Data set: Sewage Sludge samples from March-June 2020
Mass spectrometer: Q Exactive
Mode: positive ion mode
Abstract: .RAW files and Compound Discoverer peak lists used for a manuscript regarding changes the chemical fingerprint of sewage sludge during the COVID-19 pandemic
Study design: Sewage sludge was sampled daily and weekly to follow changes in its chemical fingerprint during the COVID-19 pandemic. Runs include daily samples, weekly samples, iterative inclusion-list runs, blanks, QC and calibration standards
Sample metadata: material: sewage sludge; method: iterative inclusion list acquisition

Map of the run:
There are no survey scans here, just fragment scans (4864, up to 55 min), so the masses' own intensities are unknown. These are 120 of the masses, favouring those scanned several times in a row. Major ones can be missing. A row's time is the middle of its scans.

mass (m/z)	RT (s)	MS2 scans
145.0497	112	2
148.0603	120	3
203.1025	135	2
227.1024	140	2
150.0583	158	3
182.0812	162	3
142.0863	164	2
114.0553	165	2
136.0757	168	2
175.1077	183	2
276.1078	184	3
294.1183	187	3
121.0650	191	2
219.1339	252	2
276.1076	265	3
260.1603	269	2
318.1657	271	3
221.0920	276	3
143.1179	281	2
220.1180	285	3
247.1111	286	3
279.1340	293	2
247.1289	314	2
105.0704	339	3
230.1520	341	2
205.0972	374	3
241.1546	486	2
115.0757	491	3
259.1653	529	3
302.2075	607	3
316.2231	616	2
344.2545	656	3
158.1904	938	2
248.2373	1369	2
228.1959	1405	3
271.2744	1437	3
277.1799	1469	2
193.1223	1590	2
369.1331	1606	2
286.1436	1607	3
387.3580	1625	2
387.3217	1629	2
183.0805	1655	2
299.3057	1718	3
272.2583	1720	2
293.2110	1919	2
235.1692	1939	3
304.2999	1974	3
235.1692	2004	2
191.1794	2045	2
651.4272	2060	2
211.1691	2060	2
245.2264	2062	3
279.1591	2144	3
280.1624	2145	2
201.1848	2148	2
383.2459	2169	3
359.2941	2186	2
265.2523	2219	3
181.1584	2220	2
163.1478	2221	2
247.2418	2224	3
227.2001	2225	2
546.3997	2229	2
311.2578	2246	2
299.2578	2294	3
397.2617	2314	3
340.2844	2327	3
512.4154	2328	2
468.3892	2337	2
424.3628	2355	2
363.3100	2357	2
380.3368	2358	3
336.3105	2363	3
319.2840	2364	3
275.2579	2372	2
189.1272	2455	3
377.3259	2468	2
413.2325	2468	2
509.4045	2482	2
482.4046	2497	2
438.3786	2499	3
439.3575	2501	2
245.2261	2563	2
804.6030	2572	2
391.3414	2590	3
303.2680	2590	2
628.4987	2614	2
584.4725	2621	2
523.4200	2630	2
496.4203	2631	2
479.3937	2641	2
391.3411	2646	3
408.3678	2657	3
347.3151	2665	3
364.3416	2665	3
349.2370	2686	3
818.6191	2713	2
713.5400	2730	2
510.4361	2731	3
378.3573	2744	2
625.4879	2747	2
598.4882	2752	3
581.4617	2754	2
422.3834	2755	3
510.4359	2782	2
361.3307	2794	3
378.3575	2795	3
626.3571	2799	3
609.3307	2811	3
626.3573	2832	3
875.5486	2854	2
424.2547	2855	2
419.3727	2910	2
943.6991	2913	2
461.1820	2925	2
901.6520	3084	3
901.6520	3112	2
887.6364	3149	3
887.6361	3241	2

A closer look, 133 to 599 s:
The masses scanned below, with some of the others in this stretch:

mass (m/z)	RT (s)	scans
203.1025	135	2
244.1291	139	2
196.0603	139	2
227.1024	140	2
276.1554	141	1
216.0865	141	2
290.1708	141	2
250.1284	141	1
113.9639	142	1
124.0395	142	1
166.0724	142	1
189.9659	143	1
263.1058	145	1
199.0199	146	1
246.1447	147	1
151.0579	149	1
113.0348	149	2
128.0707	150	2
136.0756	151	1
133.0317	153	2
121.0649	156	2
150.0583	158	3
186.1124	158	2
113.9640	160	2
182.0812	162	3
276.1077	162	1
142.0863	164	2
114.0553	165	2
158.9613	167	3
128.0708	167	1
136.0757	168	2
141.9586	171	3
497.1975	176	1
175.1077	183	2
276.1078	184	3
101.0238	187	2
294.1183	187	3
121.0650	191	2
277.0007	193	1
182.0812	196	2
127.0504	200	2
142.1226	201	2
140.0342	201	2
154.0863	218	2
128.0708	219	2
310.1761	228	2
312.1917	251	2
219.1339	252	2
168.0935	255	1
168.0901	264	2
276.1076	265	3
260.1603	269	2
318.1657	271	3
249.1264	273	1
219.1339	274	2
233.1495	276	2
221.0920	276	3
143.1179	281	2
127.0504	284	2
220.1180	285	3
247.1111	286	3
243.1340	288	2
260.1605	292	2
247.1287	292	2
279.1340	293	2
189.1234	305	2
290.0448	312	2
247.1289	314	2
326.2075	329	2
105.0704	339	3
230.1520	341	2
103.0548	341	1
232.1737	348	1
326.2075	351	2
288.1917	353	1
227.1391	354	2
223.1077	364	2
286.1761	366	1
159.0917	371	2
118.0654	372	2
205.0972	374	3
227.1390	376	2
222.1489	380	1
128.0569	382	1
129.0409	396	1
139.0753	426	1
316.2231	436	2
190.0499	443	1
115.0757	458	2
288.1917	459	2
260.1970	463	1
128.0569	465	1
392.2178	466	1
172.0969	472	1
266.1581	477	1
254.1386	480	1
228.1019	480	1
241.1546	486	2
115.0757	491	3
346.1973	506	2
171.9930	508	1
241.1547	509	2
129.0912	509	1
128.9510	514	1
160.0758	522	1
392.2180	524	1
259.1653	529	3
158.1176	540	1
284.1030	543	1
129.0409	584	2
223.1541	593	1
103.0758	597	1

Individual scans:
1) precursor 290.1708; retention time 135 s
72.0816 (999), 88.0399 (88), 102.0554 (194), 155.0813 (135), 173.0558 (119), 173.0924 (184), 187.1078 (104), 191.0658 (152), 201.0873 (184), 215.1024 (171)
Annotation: Fragments: 201.0873 C8H13N2O4+, 102.0554 C4H8NO2+, 72.0816 C4H10N+. Ion C12H24N3O5+, likely [M+H]+ of C12H23N3O5; structure open. (p = 0.76).
Ranked candidates for C12H23N3O5 [M+H]+: Vazabitide B, CC(C)C(N)C(=O)NC(C(=O)O)C1CC(O)C(O)CN1: 13%; CC(C)C(N)C(=O)NC(CCC(=O)O)C(=O)NCCO (in silico): 3%; none of these: 84%

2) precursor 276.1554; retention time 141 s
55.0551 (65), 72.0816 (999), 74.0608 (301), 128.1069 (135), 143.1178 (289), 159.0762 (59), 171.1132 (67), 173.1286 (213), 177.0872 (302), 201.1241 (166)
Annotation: Ion C11H22N3O5+, likely [M+H]+ of C11H21N3O5; structure open. (p = 1.00). Likely class: Carboxylic acids and derivatives.
Ranked candidates for C11H21N3O5 [M+H]+: Val-Thr-Gly, CC(C)C(N)C(=O)NC(C(=O)NCC(=O)O)C(C)O: 44%; none of these: 56%

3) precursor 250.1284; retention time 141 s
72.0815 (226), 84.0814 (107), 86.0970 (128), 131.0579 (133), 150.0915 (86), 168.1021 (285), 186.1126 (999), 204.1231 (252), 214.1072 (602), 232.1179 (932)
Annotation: Assigned product ions: 232.1179 C10H18NO5+, 186.1126 C9H16NO3+, 168.1021 C9H14NO2+. Ion C10H20NO6+, likely [M+H]+ of C10H19NO6; structure open. (p = 0.98). Likely class: Carboxylic acids and derivatives.
Ranked candidates for C10H19NO6 [M+H]+: CC(C)C(NCC1(O)OCC(O)C1O)C(=O)O (in silico): 14%; CC(C)C(NCC(=O)C(O)C(O)CO)C(=O)O: 13%; O=C(O)CCCCNCC1(O)OCC(O)C1O: 4%; none of these: 69%

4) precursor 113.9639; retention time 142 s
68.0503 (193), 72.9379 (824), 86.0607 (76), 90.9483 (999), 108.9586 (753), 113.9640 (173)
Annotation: Reads as iron adduct ion (FeC2H4NO+). (p = 0.97)

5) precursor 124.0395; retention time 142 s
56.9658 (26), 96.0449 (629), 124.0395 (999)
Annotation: Ion C6H6NO2+, likely [M+H]+ of C6H5NO2; structure open. (p = 0.96).
Ranked candidates for C6H5NO2 [M+H]+: Isonicotinic acid, O=C(O)c1ccncc1: 33%; Picolinic acid, O=C(O)c1ccccn1: 8%; none of these: 59%

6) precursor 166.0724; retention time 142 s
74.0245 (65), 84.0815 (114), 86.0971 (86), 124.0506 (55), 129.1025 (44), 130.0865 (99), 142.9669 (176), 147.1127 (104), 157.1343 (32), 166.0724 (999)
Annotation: Ion formula probably C6H8N5O+.

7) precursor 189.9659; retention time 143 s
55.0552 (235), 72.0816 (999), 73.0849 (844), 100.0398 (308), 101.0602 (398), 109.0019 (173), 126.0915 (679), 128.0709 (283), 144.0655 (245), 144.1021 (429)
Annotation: No annotation.

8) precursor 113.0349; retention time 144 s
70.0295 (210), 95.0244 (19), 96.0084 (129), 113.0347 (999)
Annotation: Assigned product ions: 96.0084 C4H2NO2+, 70.0295 C3H4NO+. [M+H]+ of C4H4N2O2, probably Uracil, O=c1cc[nH]c(=O)[nH]1. (p = 0.80). Likely class: Diazines.
Ranked candidates for C4H4N2O2 [M+H]+: Uracil, O=c1cc[nH]c(=O)[nH]1: 80%; none of these: 20%

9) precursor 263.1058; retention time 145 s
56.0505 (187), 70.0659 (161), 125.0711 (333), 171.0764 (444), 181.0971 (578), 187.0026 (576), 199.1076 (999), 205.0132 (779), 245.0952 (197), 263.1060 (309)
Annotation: Peaks explained: 199.1076 C9H15N2O3+, 181.0971 C9H13N2O2+, 171.0764 C7H11N2O3+, 125.0711 C6H9N2O+. Ion C10H19N2O4S+, likely [M+H]+ of C10H18N2O4S; structure open. (p = 0.95). Likely class: Carboxylic acids and derivatives.
Ranked candidates for C10H18N2O4S [M+H]+: CS(=O)CCC(N)C(=O)N1CCCC1C(=O)O (in silico): 17%; none of these: 83%

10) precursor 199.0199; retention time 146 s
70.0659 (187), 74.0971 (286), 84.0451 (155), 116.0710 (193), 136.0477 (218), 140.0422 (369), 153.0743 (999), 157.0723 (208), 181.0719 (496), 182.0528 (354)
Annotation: Not annotated.

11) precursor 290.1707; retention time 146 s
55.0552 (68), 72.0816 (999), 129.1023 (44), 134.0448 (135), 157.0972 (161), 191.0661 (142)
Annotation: Ion formula probably C12H24N3O5+. (p = 0.56).
Ranked candidates for C12H23N3O5 [M+H]+: CC(C)C(NC(=O)CN)C(=O)NC(C(=O)O)C(C)(C)O (in silico): 11%; Vazabitide B, CC(C)C(N)C(=O)NC(C(=O)O)C1CC(O)C(O)CN1: 4%; none of these: 85%

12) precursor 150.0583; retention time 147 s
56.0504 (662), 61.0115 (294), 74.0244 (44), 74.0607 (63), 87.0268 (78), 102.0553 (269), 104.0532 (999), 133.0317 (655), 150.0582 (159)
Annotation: Methionine, C5H11NO2S, [M+H]+, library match (level 2). SMILES CSCCC(N)C(=O)O. (Carboxylic acids and derivatives)

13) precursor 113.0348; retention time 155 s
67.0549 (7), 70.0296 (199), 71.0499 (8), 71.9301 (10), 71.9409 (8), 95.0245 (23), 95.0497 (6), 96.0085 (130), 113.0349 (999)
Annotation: [M+H]+ of C4H4N2O2, probably Uracil, O=c1cc[nH]c(=O)[nH]1. (p = 0.79). Likely class: Diazines.
Ranked candidates for C4H4N2O2 [M+H]+: Uracil, O=c1cc[nH]c(=O)[nH]1: 79%; none of these: 21%

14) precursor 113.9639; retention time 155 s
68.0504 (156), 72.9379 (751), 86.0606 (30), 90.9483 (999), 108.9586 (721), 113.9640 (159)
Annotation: Reads as iron adduct ion (FeC2H4NO+). (p = 0.97)

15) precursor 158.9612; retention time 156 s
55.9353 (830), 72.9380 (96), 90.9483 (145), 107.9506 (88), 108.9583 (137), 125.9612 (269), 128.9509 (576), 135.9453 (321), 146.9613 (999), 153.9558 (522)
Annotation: Reads as inorganic or metal-containing ion. (p = 0.80)

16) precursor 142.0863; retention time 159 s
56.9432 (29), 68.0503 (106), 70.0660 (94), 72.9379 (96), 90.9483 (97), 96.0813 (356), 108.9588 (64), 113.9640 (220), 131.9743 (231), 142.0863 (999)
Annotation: Ion formula probably C7H12NO2+.

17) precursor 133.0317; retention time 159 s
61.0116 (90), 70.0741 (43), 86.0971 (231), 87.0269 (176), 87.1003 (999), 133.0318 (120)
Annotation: This mass peaks at the same time as that of scan 12, and together they fit one molecule, C5H11NO2S, as [M+H]+ there and [M+H-NH3]+ here. From this scan alone: Neutral losses: CH2O2 to 87.0269.

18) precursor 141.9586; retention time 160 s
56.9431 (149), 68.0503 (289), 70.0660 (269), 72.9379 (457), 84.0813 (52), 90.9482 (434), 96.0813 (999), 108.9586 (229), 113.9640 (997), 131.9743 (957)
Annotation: Reads as inorganic or metal-containing ion. (p = 0.80)

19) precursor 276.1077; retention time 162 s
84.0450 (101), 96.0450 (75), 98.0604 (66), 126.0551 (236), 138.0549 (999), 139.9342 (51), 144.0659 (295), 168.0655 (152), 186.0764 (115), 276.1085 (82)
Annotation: Fragments: 144.0659 C6H10NO3+, 138.0549 C7H8NO2+, 126.0551 C6H8NO2+. Likely N-Acetylmuramic Acid, CC(=O)NC1C(O)OC(CO)C(O)C1OC(C)C(=O)O or a close isomer (C11H19NO8, [M+H-H2O]+). (p = 0.81). Likely class: Organooxygen compounds.
Ranked candidates: N-Acetylmuramic Acid, CC(=O)NC1C(O)OC(CO)C(O)C1OC(C)C(=O)O as [M+H-H2O]+: 46%; CC(O)=NC1C2OCC(O2)C(O)C1OC(C)C(=O)O as [M+H]+: 13%; none of these: 41%

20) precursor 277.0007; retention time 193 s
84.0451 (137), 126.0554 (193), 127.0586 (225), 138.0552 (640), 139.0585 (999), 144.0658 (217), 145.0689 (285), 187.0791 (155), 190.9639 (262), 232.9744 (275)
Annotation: Unassigned.

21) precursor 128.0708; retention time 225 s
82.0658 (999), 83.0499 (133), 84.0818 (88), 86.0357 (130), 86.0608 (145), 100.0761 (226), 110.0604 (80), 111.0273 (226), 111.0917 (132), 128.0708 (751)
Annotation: Composition C6H10NO2+; not identified further. This scan alone may not settle the call. (p = 0.94)

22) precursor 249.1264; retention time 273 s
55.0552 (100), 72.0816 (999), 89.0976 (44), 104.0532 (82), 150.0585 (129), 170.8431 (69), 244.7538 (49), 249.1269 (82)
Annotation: Likely CSCCC(NC(=O)C(N)C(C)C)C(=O)O or a close isomer (C10H20N2O3S, [M+H]+). (p = 0.73) Likely class: Carboxylic acids and derivatives.

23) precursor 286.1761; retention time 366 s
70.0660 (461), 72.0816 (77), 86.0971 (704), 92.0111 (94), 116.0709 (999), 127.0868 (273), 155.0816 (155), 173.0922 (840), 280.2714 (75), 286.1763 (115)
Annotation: Assigned ions: 173.0922 C7H13N2O3+, 116.0709 C5H10NO2+, 86.0971 C5H12N+, 70.0660 C4H8N+. Level 3: related to the [M+H]+ ion of diprotin A, CCC(C)C(N)C(=O)N1CCCC1C(=O)NC(C(=O)O)C(C)CC, with -C4H8 (-56.0626 Da). So [M+H]+ of C13H23N3O4. The link is tentative.

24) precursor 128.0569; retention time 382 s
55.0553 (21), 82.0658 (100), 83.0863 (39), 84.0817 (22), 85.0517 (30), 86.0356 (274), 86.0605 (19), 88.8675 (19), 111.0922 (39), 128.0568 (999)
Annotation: Ion C3H6N5O+, likely [M+H]+ of C3H5N5O; structure open. (p = 0.95). Likely class: Triazines.
Ranked candidates for C3H5N5O [M+H]+: Ammeline, Nc1nc(N)nc(O)n1: 42%; none of these: 58%

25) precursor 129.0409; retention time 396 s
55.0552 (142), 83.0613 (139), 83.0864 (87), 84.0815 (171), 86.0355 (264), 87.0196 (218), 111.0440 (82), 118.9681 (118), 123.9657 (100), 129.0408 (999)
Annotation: [M+H]+ of C3H4N4O2; a weak lead is Terbuthylazine-TP MT24 (LM1), Nc1nc(O)nc(O)n1 or something close to it.

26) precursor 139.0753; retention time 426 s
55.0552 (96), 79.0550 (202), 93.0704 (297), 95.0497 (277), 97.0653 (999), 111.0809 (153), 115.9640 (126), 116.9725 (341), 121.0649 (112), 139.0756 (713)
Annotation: Composition C8H11O2+; not identified further. (p = 1.00)

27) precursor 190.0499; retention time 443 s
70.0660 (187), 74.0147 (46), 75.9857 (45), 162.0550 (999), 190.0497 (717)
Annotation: Ion C10H8NO3+, likely [M+H]+ of C10H7NO3; structure open. (p = 0.91).
Ranked candidates for C10H7NO3 [M+H]+: Kynurenic acid, O=C(O)c1cc(=O)c2ccccc2[nH]1: 43%; (8-hydroxyquinolin-2-yl) formate, O=COc1ccc2cccc(O)c2n1: 6%; 8-hydroxy-2-quinolinecarboxylic acid, O=C(O)c1ccc2cccc(O)c2n1: 5%; none of these: 46%

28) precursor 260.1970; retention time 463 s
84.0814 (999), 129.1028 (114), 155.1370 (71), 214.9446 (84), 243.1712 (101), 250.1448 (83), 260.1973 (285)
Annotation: [M+H]+ of C12H25N3O3; a weak lead is H-Lys-Leu-OH, CC(C)CC(NC(=O)C(N)CCCCN)C(=O)O or something close to it. (p = 0.55) Likely class: Carboxylic acids and derivatives.

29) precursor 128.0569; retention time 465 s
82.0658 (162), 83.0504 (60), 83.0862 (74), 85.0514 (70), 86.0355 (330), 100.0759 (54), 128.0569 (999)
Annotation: Ion C3H6N5O+, likely [M+H]+ of C3H5N5O; structure open. (p = 0.97). Likely class: Triazines.
Ranked candidates for C3H5N5O [M+H]+: Ammeline, Nc1nc(N)nc(O)n1: 43%; none of these: 57%

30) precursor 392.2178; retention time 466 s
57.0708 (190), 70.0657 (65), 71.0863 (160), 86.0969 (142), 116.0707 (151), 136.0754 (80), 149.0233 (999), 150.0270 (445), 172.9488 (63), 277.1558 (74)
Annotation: Ion C20H30N3O5+, likely [M+H]+ of C20H29N3O5; structure open. (p = 0.95). Likely class: Carboxylic acids and derivatives.
Ranked candidates for C20H29N3O5 [M+H]+: Tyr-Ile-Pro, CCC(C)C(NC(=O)C(N)Cc1ccc(O)cc1)C(=O)N1CCCC1C(=O)O: 6%; Tyr-Leu-Pro, CC(C)CC(NC(=O)C(N)Cc1ccc(O)cc1)C(=O)N1CCCC1C(=O)O: 6%; none of these: 88%

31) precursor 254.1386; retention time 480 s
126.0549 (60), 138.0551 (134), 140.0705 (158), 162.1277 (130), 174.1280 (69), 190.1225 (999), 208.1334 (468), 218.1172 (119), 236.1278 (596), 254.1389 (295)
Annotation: Ion C13H20NO4+, likely [M+H]+ of C13H19NO4; structure open. (p = 0.92)

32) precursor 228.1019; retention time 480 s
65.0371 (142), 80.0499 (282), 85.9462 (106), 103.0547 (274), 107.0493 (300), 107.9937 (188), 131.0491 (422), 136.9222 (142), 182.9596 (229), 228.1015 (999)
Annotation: Composition C14H14NO2+; not identified further. (p = 0.97).
Ranked candidates for C14H13NO2 [M+H]+: 1-[(E)-3-phenylprop-2-enoyl]-2,3-dihydropyridin-6-one, O=C1C=CCCN1C(=O)C=Cc1ccccc1: 9%; Diphenan, NC(=O)Oc1ccc(Cc2ccccc2)cc1: 5%; none of these: 86%

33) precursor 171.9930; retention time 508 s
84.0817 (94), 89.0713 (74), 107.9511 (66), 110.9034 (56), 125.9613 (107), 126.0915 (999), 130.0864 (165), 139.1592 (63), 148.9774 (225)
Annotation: Reads as inorganic or metal-containing ion. This scan alone may not settle the call. (p = 0.78)

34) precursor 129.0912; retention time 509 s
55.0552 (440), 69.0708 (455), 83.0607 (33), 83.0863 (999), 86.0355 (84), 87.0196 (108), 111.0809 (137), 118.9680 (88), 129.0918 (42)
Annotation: Ion formula probably C7H13O2+. This spectrum alone may not be enough to confirm it. (p = 0.76)

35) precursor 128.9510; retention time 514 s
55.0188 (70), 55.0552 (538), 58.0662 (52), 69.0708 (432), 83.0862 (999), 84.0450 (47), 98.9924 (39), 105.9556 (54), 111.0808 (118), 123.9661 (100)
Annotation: No confident match or formula.

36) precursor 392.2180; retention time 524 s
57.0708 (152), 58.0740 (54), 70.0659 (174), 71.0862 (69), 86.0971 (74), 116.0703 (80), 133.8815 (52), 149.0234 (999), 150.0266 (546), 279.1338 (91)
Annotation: Assigned product ions: 149.0234 C8H5O3+, 116.0703 C5H10NO2+, 86.0971 C5H12N+, 71.0862 C5H11+, 70.0659 C4H8N+, 57.0708 C4H9+. Ion C20H30N3O5+, likely [M+H]+ of C20H29N3O5; structure open. (p = 0.94) Likely class: Carboxylic acids and derivatives.

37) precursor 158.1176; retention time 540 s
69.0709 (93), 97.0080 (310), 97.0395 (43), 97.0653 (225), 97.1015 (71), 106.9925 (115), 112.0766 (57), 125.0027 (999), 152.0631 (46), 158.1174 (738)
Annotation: Ion formula probably C8H16NO2+. This ion alone may not settle the call. Some main peaks are unassigned, so the spectrum may be mixed.

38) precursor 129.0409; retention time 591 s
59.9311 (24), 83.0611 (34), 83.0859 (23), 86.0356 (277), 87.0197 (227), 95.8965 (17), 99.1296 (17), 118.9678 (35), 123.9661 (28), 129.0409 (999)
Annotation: [M+H]+ of C3H4N4O2; a weak lead is Terbuthylazine-TP MT24 (LM1), Nc1nc(O)nc(O)n1 or something close to it. (p = 0.65). Likely class: Triazines.
Ranked candidates for C3H4N4O2 [M+H]+: Terbuthylazine-TP MT24 (LM1), Nc1nc(O)nc(O)n1: 46%; N=c1nc(O)ncn1O (in silico): 3%; none of these: 51%

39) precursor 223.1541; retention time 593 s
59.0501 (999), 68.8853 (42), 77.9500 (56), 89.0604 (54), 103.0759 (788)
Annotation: Assigned product ions: 103.0759 C5H11O2+, 89.0604 C4H9O2+, 59.0501 C3H7O+. [M+H]+ of C10H22O5, probably Tetraglyme, COCCOCCOCCOCCOC. (p = 0.78). Likely class: Organooxygen compounds.
Ranked candidates for C10H22O5 [M+H]+: Tetraglyme, COCCOCCOCCOCCOC: 78%; none of these: 22%

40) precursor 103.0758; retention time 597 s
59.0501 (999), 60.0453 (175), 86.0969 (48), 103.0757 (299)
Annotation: Ion C5H11O2+, likely [M+H]+ of C5H10O2; structure open. (p = 0.84)

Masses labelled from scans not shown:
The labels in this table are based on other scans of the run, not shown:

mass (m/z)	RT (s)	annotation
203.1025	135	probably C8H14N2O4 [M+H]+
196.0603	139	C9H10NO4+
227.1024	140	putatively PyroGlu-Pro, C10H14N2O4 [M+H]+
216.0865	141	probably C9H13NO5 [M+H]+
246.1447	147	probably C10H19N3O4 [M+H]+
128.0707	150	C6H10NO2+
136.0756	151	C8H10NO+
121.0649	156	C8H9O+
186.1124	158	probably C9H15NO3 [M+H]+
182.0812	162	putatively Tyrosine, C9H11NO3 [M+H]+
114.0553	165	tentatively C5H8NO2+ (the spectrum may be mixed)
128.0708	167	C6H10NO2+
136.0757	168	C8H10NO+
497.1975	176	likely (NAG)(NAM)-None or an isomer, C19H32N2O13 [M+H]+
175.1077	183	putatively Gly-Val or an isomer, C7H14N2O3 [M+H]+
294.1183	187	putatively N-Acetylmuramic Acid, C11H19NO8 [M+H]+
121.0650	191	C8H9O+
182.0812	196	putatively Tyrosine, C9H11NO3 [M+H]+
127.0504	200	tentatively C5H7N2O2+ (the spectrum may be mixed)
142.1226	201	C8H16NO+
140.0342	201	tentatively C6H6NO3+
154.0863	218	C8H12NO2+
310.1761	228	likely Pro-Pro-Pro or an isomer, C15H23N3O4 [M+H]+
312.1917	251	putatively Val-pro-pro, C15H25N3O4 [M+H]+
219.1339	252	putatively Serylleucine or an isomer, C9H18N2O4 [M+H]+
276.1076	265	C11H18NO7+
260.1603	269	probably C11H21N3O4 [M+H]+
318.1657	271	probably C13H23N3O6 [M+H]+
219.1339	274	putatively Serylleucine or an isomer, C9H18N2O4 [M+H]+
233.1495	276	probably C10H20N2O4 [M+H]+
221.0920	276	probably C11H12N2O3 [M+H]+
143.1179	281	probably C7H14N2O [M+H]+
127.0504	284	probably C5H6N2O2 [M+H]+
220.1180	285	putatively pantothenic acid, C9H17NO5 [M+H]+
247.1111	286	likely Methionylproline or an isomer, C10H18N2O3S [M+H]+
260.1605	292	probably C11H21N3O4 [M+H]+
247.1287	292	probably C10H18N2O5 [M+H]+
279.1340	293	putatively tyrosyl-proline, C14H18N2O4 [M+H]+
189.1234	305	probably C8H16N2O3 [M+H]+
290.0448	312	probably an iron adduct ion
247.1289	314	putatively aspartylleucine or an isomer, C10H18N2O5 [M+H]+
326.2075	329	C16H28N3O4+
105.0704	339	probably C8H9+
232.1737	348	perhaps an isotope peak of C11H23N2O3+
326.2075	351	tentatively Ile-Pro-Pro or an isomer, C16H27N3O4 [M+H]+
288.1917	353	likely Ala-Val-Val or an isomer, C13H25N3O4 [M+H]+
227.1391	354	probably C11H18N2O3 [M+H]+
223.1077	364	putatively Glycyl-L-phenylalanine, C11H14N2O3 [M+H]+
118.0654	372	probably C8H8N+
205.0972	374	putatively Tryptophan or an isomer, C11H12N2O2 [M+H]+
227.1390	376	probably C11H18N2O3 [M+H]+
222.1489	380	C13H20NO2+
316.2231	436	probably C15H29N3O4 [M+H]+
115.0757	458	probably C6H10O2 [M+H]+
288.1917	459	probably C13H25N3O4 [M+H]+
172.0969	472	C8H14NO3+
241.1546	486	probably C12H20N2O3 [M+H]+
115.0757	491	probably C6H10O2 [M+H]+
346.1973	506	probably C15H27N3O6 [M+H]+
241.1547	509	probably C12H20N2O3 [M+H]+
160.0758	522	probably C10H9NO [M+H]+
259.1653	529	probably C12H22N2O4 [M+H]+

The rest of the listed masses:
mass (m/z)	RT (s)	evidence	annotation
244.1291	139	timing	probably [M+NH4]+ of the molecule that gives 227.1024 (putatively PyroGlu-Pro)
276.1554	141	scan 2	probably C11H21N3O5 [M+H]+
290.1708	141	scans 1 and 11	probably C12H23N3O5 [M+H]+
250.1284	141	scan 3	probably C10H19NO6 [M+H]+
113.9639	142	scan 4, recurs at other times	probably an iron adduct ion (perhaps background, or a peak's tail)
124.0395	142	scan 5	probably C6H5NO2 [M+H]+
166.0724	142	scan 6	tentatively C6H8N5O+
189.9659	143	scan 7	not assigned
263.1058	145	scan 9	probably C10H18N2O4S [M+H]+
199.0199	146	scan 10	not assigned
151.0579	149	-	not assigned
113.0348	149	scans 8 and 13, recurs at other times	likely Uracil, C4H4N2O2 [M+H]+ (perhaps background, or a peak's tail)
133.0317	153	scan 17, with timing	probably [M+H-NH3]+ of the molecule that gives 150.0583 (putatively Methionine)
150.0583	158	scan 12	putatively Methionine, C5H11NO2S [M+H]+
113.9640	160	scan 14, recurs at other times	probably an iron adduct ion (perhaps background, or a peak's tail)
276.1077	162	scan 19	likely N-Acetylmuramic Acid or an isomer, C11H19NO8 [M+H-H2O]+
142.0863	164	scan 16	tentatively C7H12NO2+
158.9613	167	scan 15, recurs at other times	probably an inorganic or metal-containing ion (perhaps background, or a peak's tail)
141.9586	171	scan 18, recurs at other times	probably an inorganic or metal-containing ion (perhaps background, or a peak's tail)
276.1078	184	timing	probably [M+H-H2O]+ of the molecule that gives 294.1183 (putatively N-Acetylmuramic Acid)
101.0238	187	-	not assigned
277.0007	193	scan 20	not assigned
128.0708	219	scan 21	probably C6H10NO2+
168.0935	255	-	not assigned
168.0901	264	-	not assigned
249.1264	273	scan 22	likely CSCCC(NC(=O)C(N)C(C)C)C(=O)O or an isomer, C10H20N2O3S [M+H]+
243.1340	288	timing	probably [M+H-NH3]+ of the molecule that gives 260.1605 (C11H21N3O4)
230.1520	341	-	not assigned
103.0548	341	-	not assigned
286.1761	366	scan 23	probably C13H23N3O4 [M+H]+
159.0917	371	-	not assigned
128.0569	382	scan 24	probably C3H5N5O [M+H]+
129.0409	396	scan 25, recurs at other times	tentatively Terbuthylazine-TP MT24 (LM1) or an isomer, C3H4N4O2 [M+H]+ (perhaps background, or a peak's tail)
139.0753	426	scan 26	C8H11O2+
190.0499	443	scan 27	probably C10H7NO3 [M+H]+
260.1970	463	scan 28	tentatively H-Lys-Leu-OH or an isomer, C12H25N3O3 [M+H]+
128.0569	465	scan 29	probably C3H5N5O [M+H]+
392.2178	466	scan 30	probably C20H29N3O5 [M+H]+
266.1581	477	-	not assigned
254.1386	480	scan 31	probably C13H19NO4 [M+H]+
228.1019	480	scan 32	C14H14NO2+
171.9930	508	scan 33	probably an inorganic or metal-containing ion
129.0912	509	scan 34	tentatively C7H13O2+
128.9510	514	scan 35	not assigned
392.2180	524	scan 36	probably C20H29N3O5 [M+H]+
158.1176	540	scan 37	tentatively C8H16NO2+ (the spectrum may be mixed)
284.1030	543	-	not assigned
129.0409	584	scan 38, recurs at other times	tentatively Terbuthylazine-TP MT24 (LM1) or an isomer, C3H4N4O2 [M+H]+ (perhaps background, or a peak's tail)
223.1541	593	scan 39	likely Tetraglyme, C10H22O5 [M+H]+, usually a lab contaminant
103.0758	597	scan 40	probably C5H10O2 [M+H]+

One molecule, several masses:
- At 140 s, 2 masses probably come from one molecule, putatively PyroGlu-Pro (C10H14N2O4): 227.1024 [M+H]+ and 244.1291 [M+NH4]+.
- At 158 s, 2 masses probably come from one molecule, putatively Methionine (C5H11NO2S): 150.0583 [M+H]+ and 133.0317 [M+H-NH3]+.
- At 187 s, 2 masses probably come from one molecule, putatively N-Acetylmuramic Acid (C11H19NO8): 294.1183 [M+H]+ and 276.1078 [M+H-H2O]+.
- At 292 s, 2 masses probably come from one molecule, C11H21N3O4: 260.1605 [M+H]+ and 243.1340 [M+H-NH3]+.